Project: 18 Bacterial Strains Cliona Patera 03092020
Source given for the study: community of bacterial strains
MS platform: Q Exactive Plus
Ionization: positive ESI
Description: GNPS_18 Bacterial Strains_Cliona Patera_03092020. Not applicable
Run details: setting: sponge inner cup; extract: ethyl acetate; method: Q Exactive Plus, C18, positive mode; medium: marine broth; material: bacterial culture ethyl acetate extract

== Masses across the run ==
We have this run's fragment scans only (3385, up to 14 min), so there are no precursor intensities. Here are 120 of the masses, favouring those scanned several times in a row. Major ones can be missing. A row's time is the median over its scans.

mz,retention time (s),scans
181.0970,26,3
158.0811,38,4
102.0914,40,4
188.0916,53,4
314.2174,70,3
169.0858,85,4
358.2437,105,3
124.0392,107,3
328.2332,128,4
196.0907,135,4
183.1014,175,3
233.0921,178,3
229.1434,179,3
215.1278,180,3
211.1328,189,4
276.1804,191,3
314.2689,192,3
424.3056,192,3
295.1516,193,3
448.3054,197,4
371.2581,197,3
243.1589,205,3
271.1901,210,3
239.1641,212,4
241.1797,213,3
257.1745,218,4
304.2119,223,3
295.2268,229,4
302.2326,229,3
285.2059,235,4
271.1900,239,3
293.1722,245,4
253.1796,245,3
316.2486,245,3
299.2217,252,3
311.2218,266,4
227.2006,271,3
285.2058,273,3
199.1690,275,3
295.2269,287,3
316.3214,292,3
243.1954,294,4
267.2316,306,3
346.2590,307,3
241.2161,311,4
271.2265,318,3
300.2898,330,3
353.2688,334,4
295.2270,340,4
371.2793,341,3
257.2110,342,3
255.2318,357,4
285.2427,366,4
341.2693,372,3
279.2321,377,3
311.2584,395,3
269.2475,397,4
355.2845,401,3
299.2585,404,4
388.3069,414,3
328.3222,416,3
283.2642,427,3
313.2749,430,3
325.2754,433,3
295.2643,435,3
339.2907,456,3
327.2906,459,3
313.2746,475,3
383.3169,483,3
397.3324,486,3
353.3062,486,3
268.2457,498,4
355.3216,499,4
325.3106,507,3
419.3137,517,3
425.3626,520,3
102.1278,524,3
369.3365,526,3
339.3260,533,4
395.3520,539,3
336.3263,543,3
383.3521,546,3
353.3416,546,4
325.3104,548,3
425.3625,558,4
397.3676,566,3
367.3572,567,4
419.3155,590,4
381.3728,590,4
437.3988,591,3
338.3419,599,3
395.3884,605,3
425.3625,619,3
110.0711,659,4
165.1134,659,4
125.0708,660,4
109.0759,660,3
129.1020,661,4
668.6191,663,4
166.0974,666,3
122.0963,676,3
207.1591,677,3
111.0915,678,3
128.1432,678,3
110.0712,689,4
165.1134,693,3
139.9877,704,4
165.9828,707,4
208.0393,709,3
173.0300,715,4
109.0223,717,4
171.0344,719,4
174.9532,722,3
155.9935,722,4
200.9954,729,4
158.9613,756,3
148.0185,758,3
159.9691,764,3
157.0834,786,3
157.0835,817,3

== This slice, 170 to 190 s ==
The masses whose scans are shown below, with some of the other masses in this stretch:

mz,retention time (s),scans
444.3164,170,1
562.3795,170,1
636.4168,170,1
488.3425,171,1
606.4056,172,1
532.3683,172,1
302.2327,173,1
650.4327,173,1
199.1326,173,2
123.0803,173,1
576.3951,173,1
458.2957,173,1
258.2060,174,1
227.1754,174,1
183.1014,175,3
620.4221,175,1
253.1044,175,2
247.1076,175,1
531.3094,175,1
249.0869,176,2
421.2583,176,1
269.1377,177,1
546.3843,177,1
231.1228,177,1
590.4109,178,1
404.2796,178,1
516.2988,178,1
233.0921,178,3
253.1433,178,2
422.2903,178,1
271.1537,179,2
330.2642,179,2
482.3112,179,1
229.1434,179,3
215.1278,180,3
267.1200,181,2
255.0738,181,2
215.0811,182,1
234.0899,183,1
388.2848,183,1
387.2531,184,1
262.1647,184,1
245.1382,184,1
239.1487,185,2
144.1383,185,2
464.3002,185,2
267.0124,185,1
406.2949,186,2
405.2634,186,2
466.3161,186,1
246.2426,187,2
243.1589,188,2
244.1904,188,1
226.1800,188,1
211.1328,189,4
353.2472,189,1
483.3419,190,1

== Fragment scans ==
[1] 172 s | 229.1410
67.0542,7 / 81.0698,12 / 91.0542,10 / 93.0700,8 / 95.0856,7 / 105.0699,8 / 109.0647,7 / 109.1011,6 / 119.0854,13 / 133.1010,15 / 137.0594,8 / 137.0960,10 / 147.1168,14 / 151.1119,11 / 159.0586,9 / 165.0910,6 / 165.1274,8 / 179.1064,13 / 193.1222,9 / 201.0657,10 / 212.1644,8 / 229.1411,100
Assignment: No confident formula. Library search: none.

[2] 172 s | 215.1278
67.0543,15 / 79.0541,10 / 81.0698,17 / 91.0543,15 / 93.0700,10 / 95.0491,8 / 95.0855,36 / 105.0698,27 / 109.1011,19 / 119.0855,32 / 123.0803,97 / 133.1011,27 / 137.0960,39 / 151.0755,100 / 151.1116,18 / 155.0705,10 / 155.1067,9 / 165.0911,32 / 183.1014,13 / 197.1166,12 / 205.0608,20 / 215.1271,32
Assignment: The ion is C11H19O4+. Confidence 1.00.
Peak assignments:
- 215.1271 C11H19O4+ (precursor)
- 197.1166 C11H17O3+ (H2O lost)
- 183.1014 C10H15O3+ (CH4O lost)
- 165.0911 C10H13O2+
- 155.1067 C9H15O2+ (C2H4O2 lost)
- 155.0705 C8H11O3+ (C3H8O lost)
- 151.1116 C10H15O+ (CH2O2 + H2O lost)
- 151.0755 C9H11O2+
- 137.0960 C9H13O+ (C2H6O3 lost)
- 133.1011 C10H13+
- 123.0803 C8H11O+ (C3H8O3 lost)
- 119.0855 C9H11+
- 109.1011 C8H13+ (C3H6O4 lost)
- 105.0698 C8H9+
- 95.0855 C7H11+ (C4H8O4 lost)
- 95.0491 C6H7O+ (C5H12O3 lost)
- 93.0700 C7H9+ (C4H10O4 lost)
- 91.0543 C7H7+
- 81.0698 C6H9+ (C5H10O4 lost)
- 79.0541 C6H7+ (C5H12O4 lost)
- 67.0543 C5H7+ (C6H12O4 lost)

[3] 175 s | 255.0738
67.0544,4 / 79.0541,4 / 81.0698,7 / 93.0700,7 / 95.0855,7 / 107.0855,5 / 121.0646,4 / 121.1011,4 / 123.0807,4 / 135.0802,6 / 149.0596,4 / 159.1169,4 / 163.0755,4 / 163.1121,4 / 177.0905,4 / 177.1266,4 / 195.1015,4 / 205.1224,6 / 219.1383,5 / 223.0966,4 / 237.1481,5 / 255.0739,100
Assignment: Likely nalidixic acid, CCn1cc(C(=O)O)c(=O)c2ccc(C)nc21 (C12H12N2O3, [M+Na]+). This ion alone may not settle the call. Confidence 0.78.
Peak assignments:
- 255.0739 C12H12N2NaO3+ (precursor)
- 163.0755 C10H11O2+ (C2HN2NaO lost)
- 149.0596 C9H9O2+ (C3H3N2NaO lost)
- 135.0802 C9H11O+ (C3HN2NaO2 lost)
- 123.0807 C8H11O+ (C4HN2NaO2 lost)
- 121.0646 C8H9O+ (C4H3N2NaO2 lost)
- 107.0855 C8H11+ (C4HN2NaO3 lost)
- 93.0700 C7H9+ (C5H3N2NaO3 lost)
- 81.0698 C6H9+ (C6H3N2NaO3 lost)
- 79.0541 C6H7+ (C6H5N2NaO3 lost)
- 67.0544 C5H7+ (C7H5N2NaO3 lost)

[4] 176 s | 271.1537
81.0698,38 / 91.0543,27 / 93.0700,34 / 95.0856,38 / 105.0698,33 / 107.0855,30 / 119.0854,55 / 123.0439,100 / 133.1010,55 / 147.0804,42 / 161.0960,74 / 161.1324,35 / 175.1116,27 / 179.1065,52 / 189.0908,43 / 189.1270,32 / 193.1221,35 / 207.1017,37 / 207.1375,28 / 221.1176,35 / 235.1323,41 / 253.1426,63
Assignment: The ion is C14H23O5+. Confidence 1.00.
Peak assignments:
- 253.1426 C14H21O4+ (H2O lost)
- 235.1323 C14H19O3+ (2 H2O lost)
- 221.1176 C13H17O3+
- 207.1375 C13H19O2+ (CH2O2 + H2O lost)
- 207.1017 C12H15O3+
- 193.1221 C12H17O2+ (C2H6O3 lost)
- 189.1270 C13H17O+
- 189.0908 C12H13O2+
- 179.1065 C11H15O2+ (C3H8O3 lost)
- 175.1116 C12H15O+
- 161.1324 C12H17+ (C2H6O5 lost)
- 161.0960 C11H13O+
- 147.0804 C10H11O+
- 133.1010 C10H13+ (C4H10O5 lost)
- 123.0439 C7H7O2+ (C7H16O3 lost)
- 119.0854 C9H11+ (C5H12O5 lost)
- 107.0855 C8H11+ (C6H12O5 lost)
- 105.0698 C8H9+ (C6H14O5 lost)
- 95.0856 C7H11+ (C7H12O5 lost)
- 93.0700 C7H9+ (C7H14O5 lost)
- 91.0543 C7H7+ (C7H16O5 lost)
- 81.0698 C6H9+ (C8H14O5 lost)

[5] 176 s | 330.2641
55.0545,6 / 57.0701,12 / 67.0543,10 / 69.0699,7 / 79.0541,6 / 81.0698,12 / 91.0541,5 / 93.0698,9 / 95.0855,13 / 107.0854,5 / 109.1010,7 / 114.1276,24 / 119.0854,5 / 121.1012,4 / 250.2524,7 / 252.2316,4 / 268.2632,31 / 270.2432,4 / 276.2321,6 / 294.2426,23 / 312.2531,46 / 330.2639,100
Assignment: Ion C18H36NO4+, likely [M+H]+ of C18H35NO4; structure open. Confidence 0.84.
Peak assignments:
- 330.2639 C18H36NO4+ (precursor)
- 312.2531 C18H34NO3+ (H2O lost)
- 294.2426 C18H32NO2+ (2 H2O lost)
- 276.2321 C18H30NO+ (3 H2O lost)
- 270.2432 C16H32NO2+ (C2H4O2 lost)
- 268.2632 C17H34NO+ (CH2O3 lost)
- 252.2316 C16H30NO+ (C2H6O3 lost)
- 250.2524 C17H32N+ (CH4O4 lost)
- 119.0854 C9H11+
- 114.1276 C7H16N+
- 109.1010 C8H13+
- 107.0854 C8H11+
- 95.0855 C7H11+
- 93.0698 C7H9+
- 91.0541 C7H7+
- 81.0698 C6H9+
- 79.0541 C6H7+
- 69.0699 C5H9+
- 67.0543 C5H7+
- 57.0701 C4H9+
- 55.0545 C4H7+

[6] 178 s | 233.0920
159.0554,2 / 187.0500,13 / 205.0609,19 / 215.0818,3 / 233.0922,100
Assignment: Comes out with scan 3, and together they fit one molecule, C12H12N2O3, as [M+Na]+ there and [M+H]+ here. nalidixic acid, CCn1cc(C(=O)O)c(=O)c2ccc(C)nc21; C12H12N2O3, [M+H]+. No standard was run. Confidence 0.93. Class: Diazanaphthalenes.
Candidates for C12H12N2O3 [M+H]+, with the chance of each:
- nalidixic acid, CCn1cc(C(=O)O)c(=O)c2ccc(C)nc21 (93%)
- something else (7%)
Peak assignments:
- 233.0922 C12H13N2O3+ (precursor)
- 215.0818 C12H11N2O2+ (H2O lost)
- 205.0609 C10H9N2O3+ (C2H4 lost)
- 187.0500 C10H7N2O2+ (C2H6O lost)
- 159.0554 C9H7N2O+ (C3H6O2 lost)

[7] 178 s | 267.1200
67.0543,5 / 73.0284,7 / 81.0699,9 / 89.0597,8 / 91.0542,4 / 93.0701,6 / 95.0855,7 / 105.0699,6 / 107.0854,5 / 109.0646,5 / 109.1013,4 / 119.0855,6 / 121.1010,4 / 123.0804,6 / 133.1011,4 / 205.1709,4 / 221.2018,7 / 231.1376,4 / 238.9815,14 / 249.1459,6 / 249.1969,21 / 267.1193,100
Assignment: The ion is C12H20NaO5+. This ion alone may not settle the call. Confidence 0.95.
Peak assignments:
- 267.1193 C12H20NaO5+ (precursor)
- 133.1011 C10H13+
- 123.0804 C8H11O+ (C4H9NaO4 lost)
- 119.0855 C9H11+
- 109.1013 C8H13+ (C4H7NaO5 lost)
- 109.0646 C7H9O+ (C5H11NaO4 lost)
- 107.0854 C8H11+ (C4H9NaO5 lost)
- 105.0699 C8H9+
- 95.0855 C7H11+ (C5H9NaO5 lost)
- 93.0701 C7H9+ (C5H11NaO5 lost)
- 91.0542 C7H7+
- 89.0597 C4H9O2+ (C8H11NaO3 lost)
- 81.0699 C6H9+ (C6H11NaO5 lost)
- 73.0284 C3H5O2+ (C9H15NaO3 lost)
- 67.0543 C5H7+

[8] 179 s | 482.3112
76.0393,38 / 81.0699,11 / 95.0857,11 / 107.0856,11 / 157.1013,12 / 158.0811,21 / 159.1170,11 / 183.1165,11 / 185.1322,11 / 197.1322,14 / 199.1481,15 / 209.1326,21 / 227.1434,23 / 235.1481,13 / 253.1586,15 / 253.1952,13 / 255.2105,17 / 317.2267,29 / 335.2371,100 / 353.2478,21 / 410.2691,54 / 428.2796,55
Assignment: Ion C26H44NO7+, likely [M+H]+ of C26H43NO7; structure open. Confidence 0.97. Class: Steroids and steroid derivatives.
Peak assignments:
- 428.2796 C26H38NO4+ (3 H2O lost)
- 410.2691 C26H36NO3+
- 353.2478 C24H33O2+
- 335.2371 C24H31O+
- 317.2267 C24H29+
- 255.2105 C19H27+
- 253.1952 C19H25+
- 253.1586 C18H21O+
- 235.1481 C18H19+
- 227.1434 C16H19O+
- 209.1326 C16H17+
- 199.1481 C15H19+
- 197.1322 C15H17+
- 185.1322 C14H17+
- 183.1165 C14H15+
- 159.1170 C12H15+
- 158.0811 C7H12NO3+
- 157.1013 C12H13+
- 107.0856 C8H11+
- 95.0857 C7H11+
- 81.0699 C6H9+
- 76.0393 C2H6NO2+

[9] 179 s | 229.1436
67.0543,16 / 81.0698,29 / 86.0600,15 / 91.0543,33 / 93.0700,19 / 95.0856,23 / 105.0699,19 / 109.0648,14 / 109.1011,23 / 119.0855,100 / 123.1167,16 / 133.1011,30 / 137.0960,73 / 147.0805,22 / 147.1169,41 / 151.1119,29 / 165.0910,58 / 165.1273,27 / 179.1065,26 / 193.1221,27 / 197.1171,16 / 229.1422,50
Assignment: Ion C12H21O4+, likely [M+H]+ of C12H20O4; structure open. Confidence 0.98.
Peak assignments:
- 229.1422 C12H21O4+ (precursor)
- 197.1171 C11H17O3+ (CH4O lost)
- 193.1221 C12H17O2+ (2 H2O lost)
- 179.1065 C11H15O2+
- 165.1273 C11H17O+ (CH2O2 + H2O lost)
- 165.0910 C10H13O2+
- 151.1119 C10H15O+ (C2H6O3 lost)
- 147.1169 C11H15+
- 147.0805 C10H11O+
- 137.0960 C9H13O+ (C3H8O3 lost)
- 133.1011 C10H13+
- 123.1167 C9H15+ (C3H6O4 lost)
- 119.0855 C9H11+
- 109.1011 C8H13+ (C4H8O4 lost)
- 109.0648 C7H9O+ (C5H12O3 lost)
- 105.0699 C8H9+
- 95.0856 C7H11+ (C5H10O4 lost)
- 93.0700 C7H9+ (C5H12O4 lost)
- 91.0543 C7H7+
- 81.0698 C6H9+ (C6H12O4 lost)
- 67.0543 C5H7+ (C7H14O4 lost)

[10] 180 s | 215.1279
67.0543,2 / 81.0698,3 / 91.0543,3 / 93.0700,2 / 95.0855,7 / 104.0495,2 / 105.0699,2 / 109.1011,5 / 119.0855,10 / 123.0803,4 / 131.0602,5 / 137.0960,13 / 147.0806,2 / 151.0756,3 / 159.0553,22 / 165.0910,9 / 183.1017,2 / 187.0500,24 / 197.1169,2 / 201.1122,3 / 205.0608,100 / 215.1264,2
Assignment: The ion is C11H19O4+. This scan alone may not settle the call. Some main peaks are unassigned, so the spectrum may be mixed.

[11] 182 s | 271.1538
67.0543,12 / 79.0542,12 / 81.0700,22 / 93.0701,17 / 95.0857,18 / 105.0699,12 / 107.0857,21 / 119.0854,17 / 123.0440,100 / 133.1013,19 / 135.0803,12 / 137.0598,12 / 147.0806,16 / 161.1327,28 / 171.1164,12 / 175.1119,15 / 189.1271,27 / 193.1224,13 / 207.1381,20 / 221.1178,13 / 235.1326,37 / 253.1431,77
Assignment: The ion is C14H23O5+. Confidence 1.00.
Peak assignments:
- 253.1431 C14H21O4+ (H2O lost)
- 235.1326 C14H19O3+ (2 H2O lost)
- 221.1178 C13H17O3+
- 207.1381 C13H19O2+ (CH2O2 + H2O lost)
- 193.1224 C12H17O2+ (C2H6O3 lost)
- 189.1271 C13H17O+
- 175.1119 C12H15O+
- 171.1164 C13H15+
- 161.1327 C12H17+ (C2H6O5 lost)
- 147.0806 C10H11O+
- 137.0598 C8H9O2+ (C6H14O3 lost)
- 135.0803 C9H11O+ (C5H12O4 lost)
- 133.1013 C10H13+ (C4H10O5 lost)
- 123.0440 C7H7O2+ (C7H16O3 lost)
- 119.0854 C9H11+ (C5H12O5 lost)
- 107.0857 C8H11+ (C6H12O5 lost)
- 105.0699 C8H9+ (C6H14O5 lost)
- 95.0857 C7H11+ (C7H12O5 lost)
- 93.0701 C7H9+ (C7H14O5 lost)
- 81.0700 C6H9+ (C8H14O5 lost)
- 79.0542 C6H7+ (C8H16O5 lost)
- 67.0543 C5H7+

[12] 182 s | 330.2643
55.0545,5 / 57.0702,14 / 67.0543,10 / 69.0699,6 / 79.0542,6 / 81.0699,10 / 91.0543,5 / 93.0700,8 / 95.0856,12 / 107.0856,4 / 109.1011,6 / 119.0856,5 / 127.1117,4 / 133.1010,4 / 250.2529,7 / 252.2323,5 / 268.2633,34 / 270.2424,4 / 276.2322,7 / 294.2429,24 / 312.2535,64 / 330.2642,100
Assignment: Ion C18H36NO4+, likely [M+H]+ of C18H35NO4; structure open. Confidence 0.91.
Candidates for C18H35NO4 [M+H]+, with the chance of each:
- CC1NC(CCCCCCCCCC(O)CC(=O)O)CCC1O (7%)
- CC(O)C1CCC(CCCCCCCCCC(O)CC(=O)O)N1 (3%)
- something else (90%)
Peak assignments:
- 330.2642 C18H36NO4+ (precursor)
- 312.2535 C18H34NO3+ (H2O lost)
- 294.2429 C18H32NO2+ (2 H2O lost)
- 276.2322 C18H30NO+ (3 H2O lost)
- 270.2424 C16H32NO2+ (C2H4O2 lost)
- 268.2633 C17H34NO+ (CH2O3 lost)
- 252.2323 C16H30NO+ (C2H6O3 lost)
- 250.2529 C17H32N+ (CH4O4 lost)
- 133.1010 C10H13+
- 127.1117 C8H15O+
- 119.0856 C9H11+
- 109.1011 C8H13+
- 107.0856 C8H11+
- 95.0856 C7H11+
- 93.0700 C7H9+
- 91.0543 C7H7+
- 81.0699 C6H9+
- 79.0542 C6H7+
- 69.0699 C5H9+
- 67.0543 C5H7+
- 57.0702 C4H9+
- 55.0545 C4H7+

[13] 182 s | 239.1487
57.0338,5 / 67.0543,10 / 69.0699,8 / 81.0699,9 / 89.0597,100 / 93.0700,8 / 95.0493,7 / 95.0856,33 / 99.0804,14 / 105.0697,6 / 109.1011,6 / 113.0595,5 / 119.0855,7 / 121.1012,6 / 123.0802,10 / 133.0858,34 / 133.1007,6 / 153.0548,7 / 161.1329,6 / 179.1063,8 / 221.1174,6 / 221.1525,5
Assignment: Ion C10H23O6+, likely [M+H]+ of C10H22O6; structure open. Confidence 0.82.
Candidates for C10H22O6 [M+H]+, with the chance of each:
- pentaethylene glycol, OCCOCCOCCOCCOCCO (32%)
- something else (68%)
Peak assignments:
- 133.0858 C6H13O3+ (C4H10O3 lost)
- 123.0802 C8H11O+
- 119.0855 C9H11+
- 113.0595 C6H9O2+
- 109.1011 C8H13+
- 105.0697 C8H9+
- 99.0804 C6H11O+
- 95.0856 C7H11+
- 95.0493 C6H7O+
- 93.0700 C7H9+
- 89.0597 C4H9O2+ (C6H14O4 lost)
- 81.0699 C6H9+
- 69.0699 C5H9+
- 67.0543 C5H7+
- 57.0338 C3H5O+

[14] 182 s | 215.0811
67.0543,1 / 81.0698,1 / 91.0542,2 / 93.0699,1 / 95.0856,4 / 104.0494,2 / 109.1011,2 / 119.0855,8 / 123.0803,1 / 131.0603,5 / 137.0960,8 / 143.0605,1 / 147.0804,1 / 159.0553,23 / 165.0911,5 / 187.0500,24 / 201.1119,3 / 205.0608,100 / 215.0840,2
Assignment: nalidixic acid, CCn1cc(C(=O)O)c(=O)c2ccc(C)nc21; C12H12N2O3, [M+H-H2O]+. No standard was run. Some main peaks are unassigned, so the spectrum may be mixed.

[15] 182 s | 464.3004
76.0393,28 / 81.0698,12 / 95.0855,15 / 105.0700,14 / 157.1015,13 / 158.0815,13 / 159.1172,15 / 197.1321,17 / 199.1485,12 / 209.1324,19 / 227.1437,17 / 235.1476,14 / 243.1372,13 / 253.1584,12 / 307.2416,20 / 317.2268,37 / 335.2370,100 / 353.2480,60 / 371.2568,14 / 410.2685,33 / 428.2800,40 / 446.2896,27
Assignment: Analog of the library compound (CC(CCC(=O)OCCN)C1CCC2C3C(O)CC4CC(O)CCC4(C)C3CC(=O)C12C); mass difference +13.9793, +O -H2. Likely C26H41NO6, observed as [M+H]+. The scaffold is a hypothesis.
Peak assignments:
- 446.2896 C26H40NO5+ (H2O lost)
- 428.2800 C26H38NO4+ (2 H2O lost)
- 410.2685 C26H36NO3+ (3 H2O lost)
- 371.2568 C24H35O3+ (C2H7NO3 lost)
- 353.2480 C24H33O2+
- 335.2370 C24H31O+
- 317.2268 C24H29+
- 307.2416 C23H31+
- 253.1584 C18H21O+
- 243.1372 C16H19O2+
- 227.1437 C16H19O+
- 199.1485 C15H19+
- 197.1321 C15H17+
- 159.1172 C12H15+
- 158.0815 C7H12NO3+
- 157.1015 C12H13+
- 105.0700 C8H9+
- 95.0855 C7H11+
- 76.0393 C2H6NO2+

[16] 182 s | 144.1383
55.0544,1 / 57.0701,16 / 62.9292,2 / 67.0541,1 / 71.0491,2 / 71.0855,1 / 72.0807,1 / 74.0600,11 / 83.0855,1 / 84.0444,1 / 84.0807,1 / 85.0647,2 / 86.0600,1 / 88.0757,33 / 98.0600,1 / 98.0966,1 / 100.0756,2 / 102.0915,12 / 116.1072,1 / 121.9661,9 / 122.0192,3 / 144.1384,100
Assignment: Ion C8H18NO+, likely [M+H]+ of C8H17NO; structure open. This scan alone may not settle the call. Confidence 0.87.
Candidates for C8H17NO [M+H]+, with the chance of each:
- Octanamide, CCCCCCCC(N)=O (48%)
- something else (52%)
Peak assignments:
- 144.1384 C8H18NO+ (precursor)
- 102.0915 C5H12NO+ (C3H6 lost)
- 100.0756 C5H10NO+ (C3H8 lost)
- 88.0757 C4H10NO+ (C4H8 lost)
- 85.0647 C5H9O+ (C3H9N lost)
- 74.0600 C3H8NO+ (C5H10 lost)
- 71.0491 C4H7O+ (C4H11N lost)
- 57.0701 C4H9+ (C4H9NO lost)
- 55.0544 C4H7+ (C4H11NO lost)

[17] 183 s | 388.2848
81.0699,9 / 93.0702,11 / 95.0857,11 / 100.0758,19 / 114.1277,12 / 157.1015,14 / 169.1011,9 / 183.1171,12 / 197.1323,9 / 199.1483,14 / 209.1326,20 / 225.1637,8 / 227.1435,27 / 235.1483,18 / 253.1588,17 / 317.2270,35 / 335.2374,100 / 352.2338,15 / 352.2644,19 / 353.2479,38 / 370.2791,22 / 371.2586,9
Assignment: The ion is C24H38NO3+. Confidence 1.00. Class: Steroids and steroid derivatives.
Peak assignments:
- 371.2586 C24H35O3+ (NH3 lost)
- 353.2479 C24H33O2+ (H2O + NH3 lost)
- 352.2644 C24H34NO+ (2 H2O lost)
- 335.2374 C24H31O+ (2 H2O + NH3 lost)
- 317.2270 C24H29+
- 227.1435 C16H19O+ (C8H19NO2 lost)
- 225.1637 C17H21+ (C7H17NO3 lost)
- 209.1326 C16H17+
- 199.1483 C15H19+ (C9H19NO3 lost)
- 197.1323 C15H17+ (C9H21NO3 lost)
- 183.1171 C14H15+
- 169.1011 C13H13+
- 157.1015 C12H13+
- 114.1277 C7H16N+
- 100.0758 C5H10NO+
- 95.0857 C7H11+
- 93.0702 C7H9+
- 81.0699 C6H9+

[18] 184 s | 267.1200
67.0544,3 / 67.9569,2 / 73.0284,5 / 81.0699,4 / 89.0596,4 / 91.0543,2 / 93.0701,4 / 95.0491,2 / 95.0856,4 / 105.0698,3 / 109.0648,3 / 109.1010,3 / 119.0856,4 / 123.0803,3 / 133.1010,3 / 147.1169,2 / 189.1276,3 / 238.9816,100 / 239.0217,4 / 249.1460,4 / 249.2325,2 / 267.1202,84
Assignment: The ion is C12H20NaO5+. This ion alone may not settle the call.

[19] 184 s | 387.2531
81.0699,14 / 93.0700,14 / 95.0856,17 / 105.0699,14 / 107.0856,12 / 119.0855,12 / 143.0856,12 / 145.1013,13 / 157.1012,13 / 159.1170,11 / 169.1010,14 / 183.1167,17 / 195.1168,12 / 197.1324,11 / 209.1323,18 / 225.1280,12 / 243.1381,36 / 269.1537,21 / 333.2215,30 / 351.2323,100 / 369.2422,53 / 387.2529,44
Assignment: The ion is C24H35O4+. Confidence 1.00. Class: Steroids and steroid derivatives.
Peak assignments:
- 387.2529 C24H35O4+ (precursor)
- 369.2422 C24H33O3+ (H2O lost)
- 351.2323 C24H31O2+ (2 H2O lost)
- 333.2215 C24H29O+ (3 H2O lost)
- 269.1537 C18H21O2+ (C6H14O2 lost)
- 243.1381 C16H19O2+ (C8H16O2 lost)
- 225.1280 C16H17O+ (C8H18O3 lost)
- 209.1323 C16H17+ (C8H18O4 lost)
- 197.1324 C15H17+ (C9H18O4 lost)
- 195.1168 C15H15+ (C9H20O4 lost)
- 183.1167 C14H15+
- 169.1010 C13H13+
- 159.1170 C12H15+
- 157.1012 C12H13+
- 145.1013 C11H13+
- 143.0856 C11H11+
- 119.0855 C9H11+
- 107.0856 C8H11+
- 105.0699 C8H9+
- 95.0856 C7H11+
- 93.0700 C7H9+
- 81.0699 C6H9+

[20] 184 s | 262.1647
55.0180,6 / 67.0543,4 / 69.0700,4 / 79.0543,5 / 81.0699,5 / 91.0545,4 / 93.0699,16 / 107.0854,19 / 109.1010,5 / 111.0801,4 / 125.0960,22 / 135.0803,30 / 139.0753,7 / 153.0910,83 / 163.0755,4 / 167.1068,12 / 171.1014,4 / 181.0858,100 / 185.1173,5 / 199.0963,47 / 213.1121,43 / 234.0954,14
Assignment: Ion C12H24NO5+, likely [M+NH4]+ of C12H20O5; structure open. Confidence 0.97.
Candidates for C12H20O5 [M+NH4]+, with the chance of each:
- dimethyl 4-oxodecanedioate, COC(=O)CCCCCC(=O)CCC(=O)OC (42%)
- dimethyl 5-oxodecanedioate, COC(=O)CCCCC(=O)CCCC(=O)OC (4%)
- something else (54%)
Peak assignments:
- 213.1121 C11H17O4+
- 199.0963 C10H15O4+
- 185.1173 C10H17O3+ (C2H7NO2 lost)
- 181.0858 C10H13O3+
- 171.1014 C9H15O3+ (C3H9NO2 lost)
- 167.1068 C10H15O2+
- 153.0910 C9H13O2+
- 139.0753 C8H11O2+
- 135.0803 C9H11O+
- 125.0960 C8H13O+ (C4H11NO4 lost)
- 111.0801 C7H11O+ (C5H13NO4 lost)
- 109.1010 C8H13+ (C4H11NO5 lost)
- 107.0854 C8H11+
- 93.0699 C7H9+
- 81.0699 C6H9+ (C6H15NO5 lost)
- 79.0543 C6H7+
- 69.0700 C5H9+ (C7H15NO5 lost)
- 67.0543 C5H7+ (C7H17NO5 lost)
- 55.0180 C3H3O+

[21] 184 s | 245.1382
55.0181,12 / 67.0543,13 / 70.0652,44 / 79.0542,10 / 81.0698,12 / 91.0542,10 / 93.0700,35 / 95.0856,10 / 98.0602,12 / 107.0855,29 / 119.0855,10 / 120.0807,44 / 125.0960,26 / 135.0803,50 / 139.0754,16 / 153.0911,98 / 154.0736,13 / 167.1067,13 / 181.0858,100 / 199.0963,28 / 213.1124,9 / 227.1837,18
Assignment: Appears at about the same time as scan 20, and the two masses fit one molecule, C12H20O5, as [M+NH4]+ there and [M+H]+ here. Going by this scan only: Losses from the precursor: C2H6O to 199.0963. By mass alone: 120.0807 C8H10N+, 107.0855 C8H11+, 98.0602 C5H8NO+, 95.0856 C7H11+, 93.0700 C7H9+, 81.0698 C6H9+, 79.0542 C6H7+, 70.0652 C4H8N+, 67.0543 C5H7+, 55.0181 C3H3O+. Possible markers: 120.0807 (phenylalanine immonium), 70.0652 (proline immonium). No confident formula. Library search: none.

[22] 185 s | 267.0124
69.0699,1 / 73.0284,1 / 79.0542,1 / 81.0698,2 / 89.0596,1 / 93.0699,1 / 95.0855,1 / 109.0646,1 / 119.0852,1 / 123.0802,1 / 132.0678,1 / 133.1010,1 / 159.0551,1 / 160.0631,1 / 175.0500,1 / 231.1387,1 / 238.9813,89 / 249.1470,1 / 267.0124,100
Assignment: Ion C11H12BrN2O+, likely [M+H]+ of C11H11BrN2O; structure open. Confidence 0.79.
Peak assignments:
- 267.0124 C11H12BrN2O+ (precursor)
- 238.9813 C9H8BrN2O+ (C2H4 lost)

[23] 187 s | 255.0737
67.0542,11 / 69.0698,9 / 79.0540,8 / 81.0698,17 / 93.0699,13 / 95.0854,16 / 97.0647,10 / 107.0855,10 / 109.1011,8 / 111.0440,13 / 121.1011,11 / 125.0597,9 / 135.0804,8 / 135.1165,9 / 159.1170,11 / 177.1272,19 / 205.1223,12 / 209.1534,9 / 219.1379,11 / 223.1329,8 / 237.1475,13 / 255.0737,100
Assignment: The ion is C12H12N2NaO3+. This ion alone may not settle the call. Confidence 0.97.
Peak assignments:
- 255.0737 C12H12N2NaO3+ (precursor)
- 135.0804 C9H11O+ (C3HN2NaO2 lost)
- 125.0597 C7H9O2+ (C5H3N2NaO lost)
- 111.0440 C6H7O2+ (C6H5N2NaO lost)
- 107.0855 C8H11+ (C4HN2NaO3 lost)
- 97.0647 C6H9O+ (C6H3N2NaO2 lost)
- 93.0699 C7H9+ (C5H3N2NaO3 lost)
- 81.0698 C6H9+ (C6H3N2NaO3 lost)
- 79.0540 C6H7+ (C6H5N2NaO3 lost)
- 69.0698 C5H9+ (C7H3N2NaO3 lost)
- 67.0542 C5H7+ (C7H5N2NaO3 lost)

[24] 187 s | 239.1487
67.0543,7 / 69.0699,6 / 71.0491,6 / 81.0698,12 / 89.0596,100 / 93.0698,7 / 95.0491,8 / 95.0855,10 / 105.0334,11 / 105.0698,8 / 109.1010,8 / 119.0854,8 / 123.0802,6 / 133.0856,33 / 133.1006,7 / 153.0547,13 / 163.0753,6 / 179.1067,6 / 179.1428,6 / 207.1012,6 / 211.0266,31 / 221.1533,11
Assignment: Best ion formula, uncertain: C10H23O6+. Confidence 0.57.
Candidates for C10H22O6 [M+H]+, with the chance of each:
- pentaethylene glycol, OCCOCCOCCOCCOCCO (41%)
- something else (59%)
Peak assignments:
- 133.0856 C6H13O3+ (C4H10O3 lost)
- 123.0802 C8H11O+
- 119.0854 C9H11+
- 109.1010 C8H13+
- 105.0698 C8H9+
- 105.0334 C7H5O+
- 95.0855 C7H11+
- 95.0491 C6H7O+
- 93.0698 C7H9+
- 89.0596 C4H9O2+ (C6H14O4 lost)
- 81.0698 C6H9+
- 71.0491 C4H7O+
- 69.0699 C5H9+
- 67.0543 C5H7+

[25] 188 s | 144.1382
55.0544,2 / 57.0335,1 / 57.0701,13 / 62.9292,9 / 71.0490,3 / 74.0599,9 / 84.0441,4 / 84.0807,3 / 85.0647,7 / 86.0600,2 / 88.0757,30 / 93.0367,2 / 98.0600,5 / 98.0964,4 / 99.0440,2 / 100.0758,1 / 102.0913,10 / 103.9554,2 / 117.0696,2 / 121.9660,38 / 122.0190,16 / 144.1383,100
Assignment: The ion is C8H18NO+. Confidence 0.98.
Peak assignments:
- 144.1383 C8H18NO+ (precursor)
- 102.0913 C5H12NO+ (C3H6 lost)
- 98.0964 C6H12N+ (C2H6O lost)
- 88.0757 C4H10NO+ (C4H8 lost)
- 86.0600 C4H8NO+ (C4H10 lost)
- 85.0647 C5H9O+ (C3H9N lost)
- 84.0807 C5H10N+ (C3H8O lost)
- 74.0599 C3H8NO+ (C5H10 lost)
- 71.0490 C4H7O+ (C4H11N lost)
- 57.0701 C4H9+ (C4H9NO lost)
- 55.0544 C4H7+ (C4H11NO lost)

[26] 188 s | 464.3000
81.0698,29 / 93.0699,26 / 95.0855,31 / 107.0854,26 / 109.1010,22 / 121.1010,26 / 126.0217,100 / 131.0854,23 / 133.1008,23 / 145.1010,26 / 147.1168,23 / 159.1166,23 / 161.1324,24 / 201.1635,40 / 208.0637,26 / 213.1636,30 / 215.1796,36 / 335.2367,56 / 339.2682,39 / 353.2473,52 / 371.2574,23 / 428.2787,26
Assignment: Ion C26H42NO6+, likely [M+H]+ of C26H41NO6; structure open. Confidence 0.89. Class: Steroids and steroid derivatives.
Candidates for C26H41NO6 [M+H]+, with the chance of each:
- CC(CCC(=O)NCC(=O)O)C1CCC2C3C(O)CC4CC(O)CCC4(C)C3CC(=O)C12C (in silico) (16%)
- something else (84%)
Peak assignments:
- 428.2787 C26H38NO4+ (2 H2O lost)
- 371.2574 C24H35O3+ (C2H7NO3 lost)
- 353.2473 C24H33O2+
- 339.2682 C24H35O+ (C2H7NO5 lost)
- 335.2367 C24H31O+
- 215.1796 C16H23+
- 213.1636 C16H21+
- 201.1635 C15H21+
- 161.1324 C12H17+
- 159.1166 C12H15+
- 147.1168 C11H15+
- 145.1010 C11H13+
- 133.1008 C10H13+
- 131.0854 C10H11+
- 109.1010 C8H13+
- 107.0854 C8H11+
- 95.0855 C7H11+
- 93.0699 C7H9+
- 81.0698 C6H9+

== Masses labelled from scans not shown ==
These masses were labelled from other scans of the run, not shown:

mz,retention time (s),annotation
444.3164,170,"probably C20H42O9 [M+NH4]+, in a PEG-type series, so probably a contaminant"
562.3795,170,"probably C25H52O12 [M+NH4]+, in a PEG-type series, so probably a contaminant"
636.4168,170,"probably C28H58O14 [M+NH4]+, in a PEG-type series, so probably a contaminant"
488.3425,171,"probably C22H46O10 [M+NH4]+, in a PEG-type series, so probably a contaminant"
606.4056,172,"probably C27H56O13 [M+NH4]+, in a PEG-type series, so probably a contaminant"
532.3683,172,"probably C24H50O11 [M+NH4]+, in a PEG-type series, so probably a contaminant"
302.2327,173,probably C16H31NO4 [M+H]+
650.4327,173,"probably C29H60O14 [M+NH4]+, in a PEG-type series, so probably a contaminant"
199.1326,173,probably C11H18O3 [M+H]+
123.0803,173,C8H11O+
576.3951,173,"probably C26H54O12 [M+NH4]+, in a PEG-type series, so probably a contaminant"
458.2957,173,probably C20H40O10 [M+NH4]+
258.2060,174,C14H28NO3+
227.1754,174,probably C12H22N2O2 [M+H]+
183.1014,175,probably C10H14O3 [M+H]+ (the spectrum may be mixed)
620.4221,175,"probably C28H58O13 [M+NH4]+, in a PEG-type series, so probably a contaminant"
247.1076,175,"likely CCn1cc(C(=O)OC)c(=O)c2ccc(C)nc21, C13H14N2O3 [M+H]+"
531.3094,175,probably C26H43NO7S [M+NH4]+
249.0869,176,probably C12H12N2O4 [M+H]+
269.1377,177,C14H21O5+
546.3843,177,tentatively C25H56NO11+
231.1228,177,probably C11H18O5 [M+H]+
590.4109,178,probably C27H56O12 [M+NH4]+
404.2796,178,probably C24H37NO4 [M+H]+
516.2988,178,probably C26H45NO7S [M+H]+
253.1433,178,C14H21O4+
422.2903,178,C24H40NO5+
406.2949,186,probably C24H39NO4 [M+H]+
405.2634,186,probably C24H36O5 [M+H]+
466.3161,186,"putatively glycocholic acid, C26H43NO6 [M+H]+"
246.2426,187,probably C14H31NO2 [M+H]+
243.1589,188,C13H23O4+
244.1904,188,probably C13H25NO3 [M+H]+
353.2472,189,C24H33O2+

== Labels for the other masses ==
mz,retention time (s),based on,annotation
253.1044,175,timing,probably [M+Na]+ of the molecule that gives 231.1228 (C11H18O5)
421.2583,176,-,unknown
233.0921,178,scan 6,"nalidixic acid, C12H12N2O3 [M+H]+"
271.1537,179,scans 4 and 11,C14H23O5+
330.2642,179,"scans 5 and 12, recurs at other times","probably C18H35NO4 [M+H]+ (perhaps background, or a peak's tail)"
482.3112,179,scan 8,probably C26H43NO7 [M+H]+
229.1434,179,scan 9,probably C12H20O4 [M+H]+
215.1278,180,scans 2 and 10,C11H19O4+
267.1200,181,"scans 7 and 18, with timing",probably [M+Na]+ of the molecule that gives 262.1647 (C12H20O5)
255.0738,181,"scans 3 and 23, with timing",probably [M+Na]+ of the molecule that gives 233.0921 (nalidixic acid)
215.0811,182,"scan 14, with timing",probably [M+H-H2O]+ of the molecule that gives 233.0921 (nalidixic acid)
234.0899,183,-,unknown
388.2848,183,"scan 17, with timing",probably [M+H-H2O]+ of the molecule that gives 406.2949 (C24H39NO4)
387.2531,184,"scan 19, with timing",probably [M+H-H2O]+ of the molecule that gives 405.2634 (C24H36O5)
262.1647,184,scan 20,probably C12H20O5 [M+NH4]+
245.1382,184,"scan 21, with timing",probably [M+H]+ of the molecule that gives 262.1647 (C12H20O5)
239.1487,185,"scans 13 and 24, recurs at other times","probably C10H22O6 [M+H]+ (perhaps background, or a peak's tail)"
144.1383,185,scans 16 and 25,probably C8H17NO [M+H]+
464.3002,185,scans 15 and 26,probably C26H41NO6 [M+H]+
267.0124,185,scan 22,probably C11H11BrN2O [M+H]+
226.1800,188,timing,probably [M+H-H2O]+ of the molecule that gives 244.1904 (C13H25NO3)
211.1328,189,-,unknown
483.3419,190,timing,probably [M+NH4]+ of the molecule that gives 466.3161 (putatively glycocholic acid)

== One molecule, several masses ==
- At 177 s, 2 masses probably come from one molecule, C11H18O5: 231.1228 [M+H]+ and 253.1044 [M+Na]+.
- At 178 s, 3 masses probably come from one molecule, nalidixic acid (C12H12N2O3): 233.0921 [M+H]+, 255.0738 [M+Na]+ and 215.0811 [M+H-H2O]+.
- At 184 s, 3 masses probably come from one molecule, C12H20O5: 262.1647 [M+NH4]+, 245.1382 [M+H]+ and 267.1200 [M+Na]+.
- At 186 s, 2 masses probably come from one molecule, C24H39NO4: 406.2949 [M+H]+ and 388.2848 [M+H-H2O]+.
- At 186 s, 2 masses probably come from one molecule, C24H36O5: 405.2634 [M+H]+ and 387.2531 [M+H-H2O]+.
- At 186 s, 2 masses probably come from one molecule, putatively glycocholic acid (C26H43NO6): 466.3161 [M+H]+ and 483.3419 [M+NH4]+.
- At 188 s, 2 masses probably come from one molecule, C13H25NO3: 244.1904 [M+H]+ and 226.1800 [M+H-H2O]+.